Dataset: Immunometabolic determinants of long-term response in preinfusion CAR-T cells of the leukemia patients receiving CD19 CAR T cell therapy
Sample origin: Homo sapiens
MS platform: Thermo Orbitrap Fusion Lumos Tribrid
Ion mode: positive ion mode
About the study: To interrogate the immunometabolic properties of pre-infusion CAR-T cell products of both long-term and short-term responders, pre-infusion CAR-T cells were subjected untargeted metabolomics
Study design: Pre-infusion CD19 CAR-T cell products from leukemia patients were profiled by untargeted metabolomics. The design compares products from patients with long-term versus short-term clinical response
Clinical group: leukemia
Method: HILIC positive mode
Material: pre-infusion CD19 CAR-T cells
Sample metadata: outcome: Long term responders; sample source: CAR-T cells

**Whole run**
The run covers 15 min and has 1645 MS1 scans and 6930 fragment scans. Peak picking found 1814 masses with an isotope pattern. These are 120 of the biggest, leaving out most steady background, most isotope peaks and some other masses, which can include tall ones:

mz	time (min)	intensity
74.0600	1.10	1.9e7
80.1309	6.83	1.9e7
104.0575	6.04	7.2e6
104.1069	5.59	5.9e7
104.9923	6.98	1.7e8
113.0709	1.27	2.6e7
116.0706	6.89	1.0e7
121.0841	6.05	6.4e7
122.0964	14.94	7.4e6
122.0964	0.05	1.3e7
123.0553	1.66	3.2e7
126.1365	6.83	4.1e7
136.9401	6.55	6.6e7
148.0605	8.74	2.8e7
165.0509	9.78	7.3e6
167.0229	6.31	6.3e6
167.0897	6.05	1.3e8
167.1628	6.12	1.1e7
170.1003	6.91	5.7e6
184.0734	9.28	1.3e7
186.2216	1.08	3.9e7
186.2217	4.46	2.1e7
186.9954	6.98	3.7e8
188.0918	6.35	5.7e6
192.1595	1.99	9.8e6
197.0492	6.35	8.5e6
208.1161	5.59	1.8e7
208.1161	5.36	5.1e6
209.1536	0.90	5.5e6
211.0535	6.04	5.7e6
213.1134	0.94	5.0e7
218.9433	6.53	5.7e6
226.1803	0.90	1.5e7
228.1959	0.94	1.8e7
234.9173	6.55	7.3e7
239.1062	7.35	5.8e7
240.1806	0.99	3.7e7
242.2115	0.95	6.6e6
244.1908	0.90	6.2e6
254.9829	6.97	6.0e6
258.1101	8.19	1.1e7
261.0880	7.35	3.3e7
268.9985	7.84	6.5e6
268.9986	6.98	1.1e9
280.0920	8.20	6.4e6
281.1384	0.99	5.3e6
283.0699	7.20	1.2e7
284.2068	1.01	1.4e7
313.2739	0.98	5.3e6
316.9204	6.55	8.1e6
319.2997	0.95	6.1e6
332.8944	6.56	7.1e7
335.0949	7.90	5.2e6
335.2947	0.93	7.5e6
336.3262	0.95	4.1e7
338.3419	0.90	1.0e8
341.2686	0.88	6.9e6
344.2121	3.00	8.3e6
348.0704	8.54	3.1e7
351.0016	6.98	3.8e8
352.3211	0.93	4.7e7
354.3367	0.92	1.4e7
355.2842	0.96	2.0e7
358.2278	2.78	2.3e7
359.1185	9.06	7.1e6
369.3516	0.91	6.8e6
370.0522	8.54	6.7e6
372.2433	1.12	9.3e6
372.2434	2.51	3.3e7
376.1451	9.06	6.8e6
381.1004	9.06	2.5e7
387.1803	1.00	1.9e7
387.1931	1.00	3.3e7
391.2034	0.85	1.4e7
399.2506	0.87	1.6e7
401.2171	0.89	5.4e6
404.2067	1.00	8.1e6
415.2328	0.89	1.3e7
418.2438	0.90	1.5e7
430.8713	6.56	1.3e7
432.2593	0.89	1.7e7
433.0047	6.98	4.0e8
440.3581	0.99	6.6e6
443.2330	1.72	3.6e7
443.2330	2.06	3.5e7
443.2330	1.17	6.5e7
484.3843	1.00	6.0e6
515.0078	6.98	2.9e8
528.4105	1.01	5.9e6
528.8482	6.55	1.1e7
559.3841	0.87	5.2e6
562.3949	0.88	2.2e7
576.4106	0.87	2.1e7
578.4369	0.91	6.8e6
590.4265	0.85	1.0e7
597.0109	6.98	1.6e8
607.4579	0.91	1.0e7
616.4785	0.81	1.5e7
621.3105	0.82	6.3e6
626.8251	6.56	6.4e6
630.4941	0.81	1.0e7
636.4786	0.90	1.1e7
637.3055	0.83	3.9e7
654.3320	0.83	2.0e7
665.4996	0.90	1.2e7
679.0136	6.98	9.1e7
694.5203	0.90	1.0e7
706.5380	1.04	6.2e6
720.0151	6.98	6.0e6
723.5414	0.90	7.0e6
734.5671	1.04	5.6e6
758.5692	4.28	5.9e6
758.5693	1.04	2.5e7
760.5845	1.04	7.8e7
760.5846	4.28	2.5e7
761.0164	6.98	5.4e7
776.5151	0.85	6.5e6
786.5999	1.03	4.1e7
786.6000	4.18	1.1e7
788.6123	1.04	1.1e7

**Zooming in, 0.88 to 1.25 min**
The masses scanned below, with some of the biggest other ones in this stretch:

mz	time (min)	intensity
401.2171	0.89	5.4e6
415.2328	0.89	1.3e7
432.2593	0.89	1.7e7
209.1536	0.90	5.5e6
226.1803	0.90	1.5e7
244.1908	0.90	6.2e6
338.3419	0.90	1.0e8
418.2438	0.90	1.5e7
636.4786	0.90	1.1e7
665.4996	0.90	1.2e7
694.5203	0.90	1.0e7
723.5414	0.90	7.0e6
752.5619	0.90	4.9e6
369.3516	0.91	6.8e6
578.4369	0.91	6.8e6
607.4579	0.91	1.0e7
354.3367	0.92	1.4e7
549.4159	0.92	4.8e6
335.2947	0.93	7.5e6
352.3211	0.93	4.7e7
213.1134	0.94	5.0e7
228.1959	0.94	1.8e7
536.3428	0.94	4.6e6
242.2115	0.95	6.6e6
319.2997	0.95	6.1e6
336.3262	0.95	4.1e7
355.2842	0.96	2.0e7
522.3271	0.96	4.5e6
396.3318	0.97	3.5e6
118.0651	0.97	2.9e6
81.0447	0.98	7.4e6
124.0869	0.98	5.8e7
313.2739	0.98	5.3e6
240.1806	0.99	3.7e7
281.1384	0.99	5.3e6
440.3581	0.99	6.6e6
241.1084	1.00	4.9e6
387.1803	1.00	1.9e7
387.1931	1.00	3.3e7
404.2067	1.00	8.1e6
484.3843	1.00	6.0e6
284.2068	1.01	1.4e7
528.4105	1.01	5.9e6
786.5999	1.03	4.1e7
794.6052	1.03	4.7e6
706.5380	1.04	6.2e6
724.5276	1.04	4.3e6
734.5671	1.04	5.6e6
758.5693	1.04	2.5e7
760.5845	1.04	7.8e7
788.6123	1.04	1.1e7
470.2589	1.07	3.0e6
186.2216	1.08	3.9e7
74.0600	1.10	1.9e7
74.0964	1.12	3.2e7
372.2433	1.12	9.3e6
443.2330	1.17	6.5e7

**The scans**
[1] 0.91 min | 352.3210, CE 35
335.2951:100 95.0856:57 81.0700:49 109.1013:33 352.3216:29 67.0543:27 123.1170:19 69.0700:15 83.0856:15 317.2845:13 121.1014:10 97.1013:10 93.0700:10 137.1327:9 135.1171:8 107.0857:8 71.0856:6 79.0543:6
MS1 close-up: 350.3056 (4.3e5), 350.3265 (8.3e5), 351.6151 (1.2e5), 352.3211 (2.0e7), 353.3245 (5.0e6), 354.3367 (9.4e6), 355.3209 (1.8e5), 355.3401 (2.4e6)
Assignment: The ion is C22H42NO2+. (p = 1.00).
Annotated peaks: m/z 67.0543 C5H7+; m/z 69.0700 C5H9+; m/z 71.0856 C5H11+; m/z 79.0543 C6H7+; m/z 81.0700 C6H9+; m/z 83.0856 C6H11+; m/z 93.0700 C7H9+; m/z 95.0856 C7H11+; m/z 97.1013 C7H13+; m/z 107.0857 C8H11+; m/z 109.1013 C8H13+; m/z 121.1014 C9H13+; m/z 123.1170 C9H15+; m/z 135.1171 C10H15+; m/z 137.1327 C10H17+; m/z 317.2845 C22H37O+ loss of H2O + NH3; m/z 335.2951 C22H39O2+ loss of NH3; m/z 352.3216 precursor

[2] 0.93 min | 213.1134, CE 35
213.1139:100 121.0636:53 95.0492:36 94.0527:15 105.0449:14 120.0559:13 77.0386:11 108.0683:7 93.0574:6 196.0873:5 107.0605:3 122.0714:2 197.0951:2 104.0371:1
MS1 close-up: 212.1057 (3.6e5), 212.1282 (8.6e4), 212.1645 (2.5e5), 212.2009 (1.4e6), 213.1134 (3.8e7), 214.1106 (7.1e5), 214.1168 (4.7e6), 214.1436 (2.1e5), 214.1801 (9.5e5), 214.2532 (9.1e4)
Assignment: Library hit: Chrysoidine G; C12H12N4; [M+H]+; Nc1ccc(N=Nc2ccccc2)c(N)c1.
Annotated peaks: m/z 77.0386 C6H5+ phenyl; m/z 93.0574 C6H7N+•; m/z 94.0527 C5H6N2+•; m/z 105.0449 C6H5N2+ loss of C6H8N2; m/z 107.0605 C6H7N2+ loss of C6H6N2; m/z 108.0683 C6H8N2+•; m/z 120.0559 C6H6N3+ loss of C6H7N; m/z 121.0636 C6H7N3+•; m/z 122.0714 C6H8N3+ loss of C6H5N; m/z 196.0873 C12H10N3+ loss of NH3; m/z 213.1139 precursor

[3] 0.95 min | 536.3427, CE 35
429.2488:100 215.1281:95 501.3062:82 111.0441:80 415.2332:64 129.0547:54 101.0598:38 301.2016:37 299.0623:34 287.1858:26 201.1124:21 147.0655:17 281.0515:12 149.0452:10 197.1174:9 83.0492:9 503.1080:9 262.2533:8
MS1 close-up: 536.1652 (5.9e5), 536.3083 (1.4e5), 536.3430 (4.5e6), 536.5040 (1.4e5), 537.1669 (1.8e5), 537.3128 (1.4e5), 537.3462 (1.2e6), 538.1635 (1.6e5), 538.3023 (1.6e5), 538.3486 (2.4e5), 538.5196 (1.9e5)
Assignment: Precursor loses H2O + NH3 to 501.3062. By mass alone: 147.0655 C6H11O4+, 129.0547 C6H9O3+, 111.0441 C6H7O2+, 101.0598 C5H9O2+, 83.0492 C5H7O+. Formula: undetermined. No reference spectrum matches.

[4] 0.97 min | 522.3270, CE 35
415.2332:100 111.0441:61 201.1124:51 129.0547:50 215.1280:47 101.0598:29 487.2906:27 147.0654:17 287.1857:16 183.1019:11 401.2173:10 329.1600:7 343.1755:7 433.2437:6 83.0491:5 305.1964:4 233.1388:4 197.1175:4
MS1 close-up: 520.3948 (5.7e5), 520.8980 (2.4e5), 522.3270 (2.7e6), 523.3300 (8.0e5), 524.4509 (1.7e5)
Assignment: C25H48NO10+; most likely C25H44O10 as [M+NH4]+. No structure assigned. (p = 0.96).
Annotated peaks: m/z 83.0491 C5H7O+; m/z 101.0598 C5H9O2+; m/z 111.0441 C6H7O2+; m/z 129.0547 C6H9O3+; m/z 147.0654 C6H11O4+; m/z 183.1019 C10H15O3+; m/z 201.1124 C10H17O4+; m/z 215.1280 C11H19O4+; m/z 287.1857 C15H27O5+; m/z 433.2437 C21H37O9+ loss of C4H11NO; m/z 487.2906 C25H43O9+ loss of H2O + NH3

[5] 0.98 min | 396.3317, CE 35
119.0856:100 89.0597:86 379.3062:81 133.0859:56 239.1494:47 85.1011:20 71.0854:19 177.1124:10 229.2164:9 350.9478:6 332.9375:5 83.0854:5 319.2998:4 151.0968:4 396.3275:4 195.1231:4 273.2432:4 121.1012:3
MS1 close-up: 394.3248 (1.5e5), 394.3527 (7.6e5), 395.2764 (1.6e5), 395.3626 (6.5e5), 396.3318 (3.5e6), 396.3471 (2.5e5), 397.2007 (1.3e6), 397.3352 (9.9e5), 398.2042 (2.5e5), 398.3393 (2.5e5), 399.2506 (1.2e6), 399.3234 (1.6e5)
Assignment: Tentatively 2-[2-[2-[2-(2-decoxyethoxy)ethoxy]ethoxy]ethoxy]ethanol, CCCCCCCCCCOCCOCCOCCOCCOCCO or a related isomer (C20H42O6, [M+NH4]+). (p = 0.52). Class: Organooxygen compounds.
Candidates for C20H42O6 [M+NH4]+, with the chance of each: 2-[2-[2-[2-(2-decoxyethoxy)ethoxy]ethoxy]ethoxy]ethanol, CCCCCCCCCCOCCOCCOCCOCCOCCO: 0.31; CCCCC(C)CCCCOCCOCCOCCOCCOCCO: 0.06; CCCCCCC(C)CCOCCOCCOCCOCCOCCO: 0.05; CC(C)CCCCCCCOCCOCCOCCOCCOCCO: 0.04; CCCCCC(C)CCCOCCOCCOCCOCCOCCO: 0.04; none of these: 0.50
Annotated peaks: m/z 71.0854 C5H11+; m/z 83.0854 C6H11+; m/z 85.1011 C6H13+; m/z 89.0597 C4H9O2+; m/z 119.0856 C9H11+; m/z 133.0859 C6H13O3+; m/z 151.0968 C6H15O4+; m/z 177.1124 C8H17O4+; m/z 239.1494 C10H23O6+ loss of C10H23N; m/z 379.3062 C20H43O6+ loss of NH3; m/z 396.3275 precursor

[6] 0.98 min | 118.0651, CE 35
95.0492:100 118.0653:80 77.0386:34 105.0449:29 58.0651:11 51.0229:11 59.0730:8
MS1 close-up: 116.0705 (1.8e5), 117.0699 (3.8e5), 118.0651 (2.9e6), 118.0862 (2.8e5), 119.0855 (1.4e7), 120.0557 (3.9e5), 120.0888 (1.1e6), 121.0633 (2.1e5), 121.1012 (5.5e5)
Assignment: Best ion formula, uncertain: C8H8N+.

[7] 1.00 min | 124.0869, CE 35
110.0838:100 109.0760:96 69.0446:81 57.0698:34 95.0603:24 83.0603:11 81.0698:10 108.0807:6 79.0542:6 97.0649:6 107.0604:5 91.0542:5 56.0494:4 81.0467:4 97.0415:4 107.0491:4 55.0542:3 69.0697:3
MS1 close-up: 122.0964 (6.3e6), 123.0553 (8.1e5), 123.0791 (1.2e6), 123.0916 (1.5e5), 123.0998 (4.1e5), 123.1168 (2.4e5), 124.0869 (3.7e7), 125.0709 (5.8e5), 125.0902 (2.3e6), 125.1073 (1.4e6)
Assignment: The ion is C6H10N3+.

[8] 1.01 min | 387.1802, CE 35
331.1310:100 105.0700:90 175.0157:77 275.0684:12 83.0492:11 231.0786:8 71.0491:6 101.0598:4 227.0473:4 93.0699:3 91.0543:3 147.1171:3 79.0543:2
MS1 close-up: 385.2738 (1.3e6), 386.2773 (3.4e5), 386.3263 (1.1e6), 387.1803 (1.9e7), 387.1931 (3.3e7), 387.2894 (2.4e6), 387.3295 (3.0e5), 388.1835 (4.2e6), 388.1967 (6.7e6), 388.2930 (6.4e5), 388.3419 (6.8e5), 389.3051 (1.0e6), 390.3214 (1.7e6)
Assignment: C22H27O6+; most likely C22H26O6 as [M+H]+. No structure assigned. The spectrum may be mixed.

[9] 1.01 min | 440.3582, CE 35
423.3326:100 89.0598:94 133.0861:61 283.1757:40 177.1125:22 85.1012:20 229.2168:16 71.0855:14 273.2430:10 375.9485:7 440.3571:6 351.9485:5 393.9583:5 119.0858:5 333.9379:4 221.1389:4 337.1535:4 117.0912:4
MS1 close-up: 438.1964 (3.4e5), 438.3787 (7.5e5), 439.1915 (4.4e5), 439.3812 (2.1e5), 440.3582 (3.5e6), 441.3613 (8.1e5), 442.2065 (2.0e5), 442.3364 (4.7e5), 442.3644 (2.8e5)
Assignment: Tentatively CCCCCCCCCCOCCOCCOCCOCCOCCOCCO or a related isomer (C22H46O7, [M+NH4]+). (p = 0.51). Class: Organooxygen compounds.
Candidates for C22H46O7 [M+NH4]+, with the chance of each: CCCCCCCCCCOCCOCCOCCOCCOCCOCCO: 0.27; CC(C)CCCCCCCOCCOCCOCCOCCOCCOCCO: 0.06; none of these: 0.67
Annotated peaks: m/z 71.0855 C5H11+; m/z 85.1012 C6H13+; m/z 89.0598 C4H9O2+; m/z 119.0858 C9H11+; m/z 133.0861 C6H13O3+; m/z 177.1125 C8H17O4+; m/z 229.2168 C14H29O2+; m/z 283.1757 C12H27O7+ loss of C10H23N; m/z 423.3326 C22H47O7+ loss of NH3; m/z 440.3571 precursor

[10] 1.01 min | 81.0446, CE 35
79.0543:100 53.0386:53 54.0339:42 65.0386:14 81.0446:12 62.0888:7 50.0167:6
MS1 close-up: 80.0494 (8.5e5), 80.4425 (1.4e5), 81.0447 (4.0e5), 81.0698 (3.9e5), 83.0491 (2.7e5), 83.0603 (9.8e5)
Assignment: The ion is C4H5N2+. A better scan would help confirm this. The spectrum may be mixed.

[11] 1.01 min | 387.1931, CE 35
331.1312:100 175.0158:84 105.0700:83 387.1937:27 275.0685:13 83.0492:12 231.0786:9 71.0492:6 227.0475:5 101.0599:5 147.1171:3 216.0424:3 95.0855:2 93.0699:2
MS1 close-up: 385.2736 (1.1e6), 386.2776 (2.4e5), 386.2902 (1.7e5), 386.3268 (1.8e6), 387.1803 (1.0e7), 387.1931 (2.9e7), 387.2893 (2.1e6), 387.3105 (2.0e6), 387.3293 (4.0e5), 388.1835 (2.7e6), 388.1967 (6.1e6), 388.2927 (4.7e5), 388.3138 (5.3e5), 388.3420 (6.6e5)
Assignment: Precursor loses C4H8 to 331.1312. Ranked ion formulas (unconfirmed): C19H32O6P+, score 0.72. The first would be C19H31O6P as [M+H]+. Assuming C19H32O6P+: fragment formulas: 331.1312 C15H24O6P+, 275.0685 C11H16O6P+, 231.0786 C10H16O4P+, 227.0475 C10H12O4P+, 175.0158 C6H8O4P+, 105.0700 C8H9+, 101.0599 C5H9O2+, 83.0492 C5H7O+, 71.0492 C4H7O+. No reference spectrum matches.

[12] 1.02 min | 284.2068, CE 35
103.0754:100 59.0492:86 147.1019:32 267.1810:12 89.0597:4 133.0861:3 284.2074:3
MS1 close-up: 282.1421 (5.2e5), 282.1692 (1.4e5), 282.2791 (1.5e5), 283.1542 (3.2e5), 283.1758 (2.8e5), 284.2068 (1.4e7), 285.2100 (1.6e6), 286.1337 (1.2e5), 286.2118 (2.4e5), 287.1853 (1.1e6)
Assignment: Likely 2,5,8,11,14,17-Hexaoxaoctadecane, COCCOCCOCCOCCOCCOC or a close isomer (C12H26O6, [M+NH4]+). (p = 0.88). Class: Organooxygen compounds.
Candidates for C12H26O6 [M+NH4]+, with the chance of each: 2,5,8,11,14,17-Hexaoxaoctadecane, COCCOCCOCCOCCOCCOC: 0.45; none of these: 0.55
Annotated peaks: m/z 59.0492 C3H7O+; m/z 103.0754 C5H11O2+; m/z 147.1019 C7H15O3+; m/z 267.1810 C12H27O6+ loss of NH3; m/z 284.2074 precursor

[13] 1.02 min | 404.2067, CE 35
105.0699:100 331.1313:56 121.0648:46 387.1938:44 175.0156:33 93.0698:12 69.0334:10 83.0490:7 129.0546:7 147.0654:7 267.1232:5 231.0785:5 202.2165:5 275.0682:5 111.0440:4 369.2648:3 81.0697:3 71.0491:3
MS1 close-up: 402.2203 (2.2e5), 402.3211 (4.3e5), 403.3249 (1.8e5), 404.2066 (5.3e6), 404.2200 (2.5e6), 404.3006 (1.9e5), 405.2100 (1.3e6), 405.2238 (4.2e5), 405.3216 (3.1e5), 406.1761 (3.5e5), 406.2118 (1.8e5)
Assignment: Comes out with scan 8, and the two masses fit one molecule, C22H26O6, as [M+H]+ there and [M+NH4]+ here. Tentatively Cc1ccc(C2OC3COC(c4ccc(C)cc4)OC3C(C(O)CO)O2)cc1 or a related isomer (C22H26O6, [M+NH4]+). (p = 0.50).
Candidates for C22H26O6 [M+NH4]+, with the chance of each: Cc1ccc(C2OC3COC(c4ccc(C)cc4)OC3C(C(O)CO)O2)cc1: 0.28; Cc1ccc(C2OCC(C(O)C(O)C3COC(c4ccc(C)cc4)O3)O2)cc1: 0.12; Cc1ccccc1C1OC2COC(c3ccccc3C)OC2C(C(O)CO)O1: 0.05; Cc1ccccc1C1(C)OC2COC(c3ccccc3)OC2C(C(O)CO)O1: 0.05; Cc1ccc(C2OCC(C3OC(c4ccc(C)cc4)OC3C(O)CO)O2)cc1: 0.04; none of these: 0.46
Annotated peaks: m/z 69.0334 C4H5O+; m/z 83.0490 C5H7O+; m/z 93.0698 C7H9+; m/z 105.0699 C8H9+; m/z 111.0440 C6H7O2+; m/z 121.0648 C8H9O+; m/z 129.0546 C6H9O3+; m/z 147.0654 C6H11O4+; m/z 267.1232 C14H19O5+ loss of C8H11NO

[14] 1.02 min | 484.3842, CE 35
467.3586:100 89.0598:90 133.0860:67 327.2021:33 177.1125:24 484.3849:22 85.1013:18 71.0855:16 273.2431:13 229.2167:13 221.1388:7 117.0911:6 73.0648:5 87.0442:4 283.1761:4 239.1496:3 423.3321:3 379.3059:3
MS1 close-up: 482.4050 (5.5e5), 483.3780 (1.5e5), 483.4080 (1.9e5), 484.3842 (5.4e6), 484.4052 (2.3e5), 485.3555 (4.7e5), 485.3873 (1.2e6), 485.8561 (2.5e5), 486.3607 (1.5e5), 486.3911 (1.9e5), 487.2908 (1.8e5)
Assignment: Tentatively CCCCCCCCCCOCCOCCOCCOCCOCCOCCOCCO or a related isomer (C24H50O8, [M+NH4]+). (p = 0.53). Class: Organooxygen compounds.
Candidates for C24H50O8 [M+NH4]+, with the chance of each: CCCCCCCCCCOCCOCCOCCOCCOCCOCCOCCO: 0.38; none of these: 0.62
Annotated peaks: m/z 71.0855 C5H11+; m/z 73.0648 C4H9O+; m/z 85.1013 C6H13+; m/z 87.0442 C4H7O2+; m/z 89.0598 C4H9O2+; m/z 117.0911 C6H13O2+; m/z 133.0860 C6H13O3+; m/z 177.1125 C8H17O4+; m/z 221.1388 C10H21O5+; m/z 229.2167 C14H29O2+; m/z 283.1761 C12H27O7+; m/z 327.2021 C14H31O8+ loss of C10H23N; m/z 467.3586 C24H51O8+ loss of NH3; m/z 484.3849 precursor

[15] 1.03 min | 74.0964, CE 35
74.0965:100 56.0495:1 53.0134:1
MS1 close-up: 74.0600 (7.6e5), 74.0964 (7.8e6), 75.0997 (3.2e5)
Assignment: Best ion formula, uncertain: C4H12N+. A better scan would help confirm this.

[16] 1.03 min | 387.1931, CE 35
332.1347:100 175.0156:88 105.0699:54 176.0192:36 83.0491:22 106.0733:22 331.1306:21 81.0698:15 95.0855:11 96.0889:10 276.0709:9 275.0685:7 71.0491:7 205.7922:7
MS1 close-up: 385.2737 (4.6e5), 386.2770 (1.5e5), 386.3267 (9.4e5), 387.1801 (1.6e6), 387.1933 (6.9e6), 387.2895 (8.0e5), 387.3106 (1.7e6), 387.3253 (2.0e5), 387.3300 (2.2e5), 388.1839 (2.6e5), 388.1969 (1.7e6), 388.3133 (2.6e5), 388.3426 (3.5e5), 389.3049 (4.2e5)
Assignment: Precursor loses C4H8 to 331.1306. By mass alone: 105.0699 C8H9+, 95.0855 C7H11+, 83.0491 C5H7O+, 81.0698 C6H9+, 71.0491 C4H7O+. Formula: undetermined. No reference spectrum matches.

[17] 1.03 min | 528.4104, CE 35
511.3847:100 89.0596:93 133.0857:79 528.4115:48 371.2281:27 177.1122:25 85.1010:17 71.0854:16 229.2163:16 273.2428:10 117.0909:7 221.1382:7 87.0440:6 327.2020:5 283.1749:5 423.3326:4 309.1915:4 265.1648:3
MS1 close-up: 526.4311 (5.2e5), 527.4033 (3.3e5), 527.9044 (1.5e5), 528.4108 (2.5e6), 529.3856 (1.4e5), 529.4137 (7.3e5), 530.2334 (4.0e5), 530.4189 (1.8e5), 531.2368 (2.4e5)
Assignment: Tentatively CCCCCCCCCCOCCOCCOCCOCCOCCOCCOCCOCCO or a related isomer (C26H54O9, [M+NH4]+). (p = 0.52). Class: Organooxygen compounds.
Candidates for C26H54O9 [M+NH4]+, with the chance of each: CCCCCCCCCCOCCOCCOCCOCCOCCOCCOCCOCCO: 0.36; CC(C)CCCCCCCOCCOCCOCCOCCOCCOCCOCCOCCO: 0.04; none of these: 0.60
Annotated peaks: m/z 71.0854 C5H11+; m/z 85.1010 C6H13+; m/z 87.0440 C4H7O2+; m/z 89.0596 C4H9O2+; m/z 117.0909 C6H13O2+; m/z 133.0857 C6H13O3+; m/z 177.1122 C8H17O4+; m/z 221.1382 C10H21O5+; m/z 229.2163 C14H29O2+; m/z 273.2428 C16H33O3+; m/z 283.1749 C12H27O7+; m/z 327.2020 C14H31O8+; m/z 371.2281 C16H35O9+ loss of C10H23N; m/z 423.3326 C22H47O7+ loss of C4H11NO2; m/z 511.3847 C26H55O9+ loss of NH3; m/z 528.4115 precursor

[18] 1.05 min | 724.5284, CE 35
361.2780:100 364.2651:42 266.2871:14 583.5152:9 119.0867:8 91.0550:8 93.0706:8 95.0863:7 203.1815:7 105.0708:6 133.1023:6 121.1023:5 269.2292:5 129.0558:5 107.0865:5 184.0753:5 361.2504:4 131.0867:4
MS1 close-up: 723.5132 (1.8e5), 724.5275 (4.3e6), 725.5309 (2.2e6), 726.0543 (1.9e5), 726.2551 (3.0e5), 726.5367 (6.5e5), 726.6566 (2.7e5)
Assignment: The ion is C41H75NO7P+.

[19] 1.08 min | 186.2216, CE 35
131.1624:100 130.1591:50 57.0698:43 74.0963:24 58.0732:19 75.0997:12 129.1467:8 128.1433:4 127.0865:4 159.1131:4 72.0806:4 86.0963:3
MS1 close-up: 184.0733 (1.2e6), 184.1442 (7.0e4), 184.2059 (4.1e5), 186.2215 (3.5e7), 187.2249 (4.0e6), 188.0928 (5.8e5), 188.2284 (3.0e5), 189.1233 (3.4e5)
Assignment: The ion is C12H28N+. Some main peaks are unassigned, so the spectrum may be mixed.

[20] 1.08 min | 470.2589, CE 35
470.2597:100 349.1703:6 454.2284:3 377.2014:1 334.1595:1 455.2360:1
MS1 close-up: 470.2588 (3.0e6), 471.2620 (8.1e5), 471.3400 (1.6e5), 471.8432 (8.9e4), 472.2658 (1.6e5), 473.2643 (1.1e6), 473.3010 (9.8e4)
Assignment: Tentatively victoria blue B, CN(C)c1ccc(C(=C2C=CC(=[N+](C)C)C=C2)c2ccc(Nc3ccccc3)c3ccccc23)cc1 or a related isomer (C33H32N3, [M]+). (p = 0.51).
Candidates for C33H32N3 [M]+, with the chance of each: victoria blue B, CN(C)c1ccc(C(=C2C=CC(=[N+](C)C)C=C2)c2ccc(Nc3ccccc3)c3ccccc23)cc1: 0.34; none of these: 0.66
Annotated peaks: m/z 334.1595 C25H20N+ loss of C8H12N2; m/z 349.1703 C25H21N2+ loss of C8H11N; m/z 377.2014 C27H25N2+ loss of C6H7N; m/z 454.2284 C32H28N3+ loss of CH4; m/z 470.2597 precursor

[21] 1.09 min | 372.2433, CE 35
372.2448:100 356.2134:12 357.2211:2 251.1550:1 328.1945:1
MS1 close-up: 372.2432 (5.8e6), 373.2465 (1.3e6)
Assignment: [M]+ of C25H30N3, probably Gentian violet cation, CN(C)c1ccc(C(=C2C=CC(=[N+](C)C)C=C2)c2ccc(N(C)C)cc2)cc1.

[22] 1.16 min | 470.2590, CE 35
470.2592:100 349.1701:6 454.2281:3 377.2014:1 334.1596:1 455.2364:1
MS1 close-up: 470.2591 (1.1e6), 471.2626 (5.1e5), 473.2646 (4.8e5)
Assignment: Tentatively victoria blue B, CN(C)c1ccc(C(=C2C=CC(=[N+](C)C)C=C2)c2ccc(Nc3ccccc3)c3ccccc23)cc1 or a related isomer (C33H32N3, [M]+). (p = 0.51).
Candidates for C33H32N3 [M]+, with the chance of each: victoria blue B, CN(C)c1ccc(C(=C2C=CC(=[N+](C)C)C=C2)c2ccc(Nc3ccccc3)c3ccccc23)cc1: 0.34; none of these: 0.66
Annotated peaks: m/z 334.1596 C25H20N+ loss of C8H12N2; m/z 349.1701 C25H21N2+ loss of C8H11N; m/z 377.2014 C27H25N2+ loss of C6H7N; m/z 454.2281 C32H28N3+ loss of CH4; m/z 455.2364 C32H29N3+•; m/z 470.2592 precursor

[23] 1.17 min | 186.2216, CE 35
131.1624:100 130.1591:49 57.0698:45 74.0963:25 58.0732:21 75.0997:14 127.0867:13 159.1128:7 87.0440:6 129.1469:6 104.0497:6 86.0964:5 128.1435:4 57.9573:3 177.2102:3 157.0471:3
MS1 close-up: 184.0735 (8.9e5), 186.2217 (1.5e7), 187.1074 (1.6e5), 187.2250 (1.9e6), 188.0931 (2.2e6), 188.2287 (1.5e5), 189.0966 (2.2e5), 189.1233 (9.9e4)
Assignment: The ion is C12H28N+. Some main peaks are unassigned, so the spectrum may be mixed.

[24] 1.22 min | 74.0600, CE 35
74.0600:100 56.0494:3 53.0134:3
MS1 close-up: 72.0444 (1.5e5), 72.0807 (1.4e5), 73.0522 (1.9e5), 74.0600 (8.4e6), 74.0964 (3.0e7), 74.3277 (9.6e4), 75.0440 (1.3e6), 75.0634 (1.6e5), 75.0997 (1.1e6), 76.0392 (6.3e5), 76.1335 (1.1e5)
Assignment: C3H8NO+; most likely C3H7NO as [M+H]+. No structure assigned. A better scan would help confirm this. (p = 0.91) The spectrum may be mixed.
Candidates for C3H7NO [M+H]+, with the chance of each: N-Methylacetamide, CNC(C)=O: 0.24; Dimethylformamide, CN(C)C=O: 0.10; Propanamide, CCC(N)=O: 0.04; Oxazolidine, C1COCN1: 0.04; Acetone oxime, CC(C)=NO: 0.03; none of these: 0.55
Annotated peaks: m/z 56.0494 C3H6N+ loss of H2O; m/z 74.0600 precursor

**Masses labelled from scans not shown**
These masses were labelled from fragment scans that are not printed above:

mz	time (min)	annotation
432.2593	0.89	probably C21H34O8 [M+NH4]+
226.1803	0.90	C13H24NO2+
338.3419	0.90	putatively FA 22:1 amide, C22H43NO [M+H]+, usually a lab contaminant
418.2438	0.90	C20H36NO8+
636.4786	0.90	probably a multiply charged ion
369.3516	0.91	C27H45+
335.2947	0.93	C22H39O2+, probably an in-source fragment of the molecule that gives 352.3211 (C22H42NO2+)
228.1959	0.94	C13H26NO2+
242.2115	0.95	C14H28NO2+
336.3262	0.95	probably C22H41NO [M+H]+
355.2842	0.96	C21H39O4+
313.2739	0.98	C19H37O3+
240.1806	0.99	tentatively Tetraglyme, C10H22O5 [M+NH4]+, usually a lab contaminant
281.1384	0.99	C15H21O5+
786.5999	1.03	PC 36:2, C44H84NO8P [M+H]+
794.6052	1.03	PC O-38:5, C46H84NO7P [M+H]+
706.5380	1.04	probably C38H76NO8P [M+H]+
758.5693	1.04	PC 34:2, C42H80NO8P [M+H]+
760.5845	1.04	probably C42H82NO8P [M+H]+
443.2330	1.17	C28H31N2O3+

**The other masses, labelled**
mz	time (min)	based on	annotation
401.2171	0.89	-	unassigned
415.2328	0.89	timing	probably [M+H]+ of the molecule that gives 432.2593 (C21H34O8)
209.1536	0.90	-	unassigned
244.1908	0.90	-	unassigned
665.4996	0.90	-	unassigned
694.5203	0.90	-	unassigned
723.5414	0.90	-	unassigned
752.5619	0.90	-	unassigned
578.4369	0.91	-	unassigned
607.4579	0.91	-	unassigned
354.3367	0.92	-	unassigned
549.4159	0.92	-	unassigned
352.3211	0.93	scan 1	C22H42NO2+
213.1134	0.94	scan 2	putatively Chrysoidine G, C12H12N4 [M+H]+
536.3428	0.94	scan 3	unassigned
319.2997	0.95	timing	probably [M+H-NH3]+ of the molecule that gives 336.3262 (C22H41NO)
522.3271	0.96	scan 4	probably C25H44O10 [M+NH4]+
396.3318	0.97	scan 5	tentatively 2-[2-[2-[2-(2-decoxyethoxy)ethoxy]ethoxy]ethoxy]ethanol or an isomer, C20H42O6 [M+NH4]+, usually a lab contaminant
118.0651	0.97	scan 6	tentatively C8H8N+
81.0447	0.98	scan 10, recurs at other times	probably C4H5N2+ (the spectrum may be mixed) (perhaps background, or a peak's tail)
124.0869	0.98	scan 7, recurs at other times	probably C6H10N3+ (perhaps background, or a peak's tail)
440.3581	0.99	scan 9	tentatively CCCCCCCCCCOCCOCCOCCOCCOCCOCCO or an isomer, C22H46O7 [M+NH4]+, usually a lab contaminant
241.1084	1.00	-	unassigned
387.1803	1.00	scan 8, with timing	probably [M+H]+ of the molecule that gives 404.2067 (C22H26O6)
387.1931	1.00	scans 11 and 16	unassigned
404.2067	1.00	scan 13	tentatively Cc1ccc(C2OC3COC(c4ccc(C)cc4)OC3C(C(O)CO)O2)cc1 or an isomer, C22H26O6 [M+NH4]+
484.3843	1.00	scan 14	tentatively CCCCCCCCCCOCCOCCOCCOCCOCCOCCOCCO or an isomer, C24H50O8 [M+NH4]+, usually a lab contaminant
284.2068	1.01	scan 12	likely 2,5,8,11,14,17-Hexaoxaoctadecane or an isomer, C12H26O6 [M+NH4]+, usually a lab contaminant
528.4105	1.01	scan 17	tentatively CCCCCCCCCCOCCOCCOCCOCCOCCOCCOCCOCCO or an isomer, C26H54O9 [M+NH4]+, usually a lab contaminant
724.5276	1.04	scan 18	probably C41H75NO7P+
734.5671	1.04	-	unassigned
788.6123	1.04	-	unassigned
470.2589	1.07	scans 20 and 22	tentatively victoria blue B or an isomer, C33H32N3 [M]+
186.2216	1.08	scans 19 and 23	probably C12H28N+ (the spectrum may be mixed)
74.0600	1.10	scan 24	probably C3H7NO [M+H]+ (the spectrum may be mixed)
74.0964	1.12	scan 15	tentatively C4H12N+
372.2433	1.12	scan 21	likely Gentian violet cation, C25H30N3 [M]+, usually a lab contaminant

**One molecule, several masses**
- At 0.89 min, 2 masses probably come from one molecule, C21H34O8: 432.2593 [M+NH4]+ and 415.2328 [M+H]+.
- At 0.95 min, 2 masses probably come from one molecule, C22H41NO: 336.3262 [M+H]+ and 319.2997 [M+H-NH3]+.
- At 1.00 min, 2 masses probably come from one molecule, tentatively Cc1ccc(C2OC3COC(c4ccc(C)cc4)OC3C(C(O)CO)O2)cc1 or an isomer (C22H26O6): 404.2067 [M+NH4]+ and 387.1803 [M+H]+.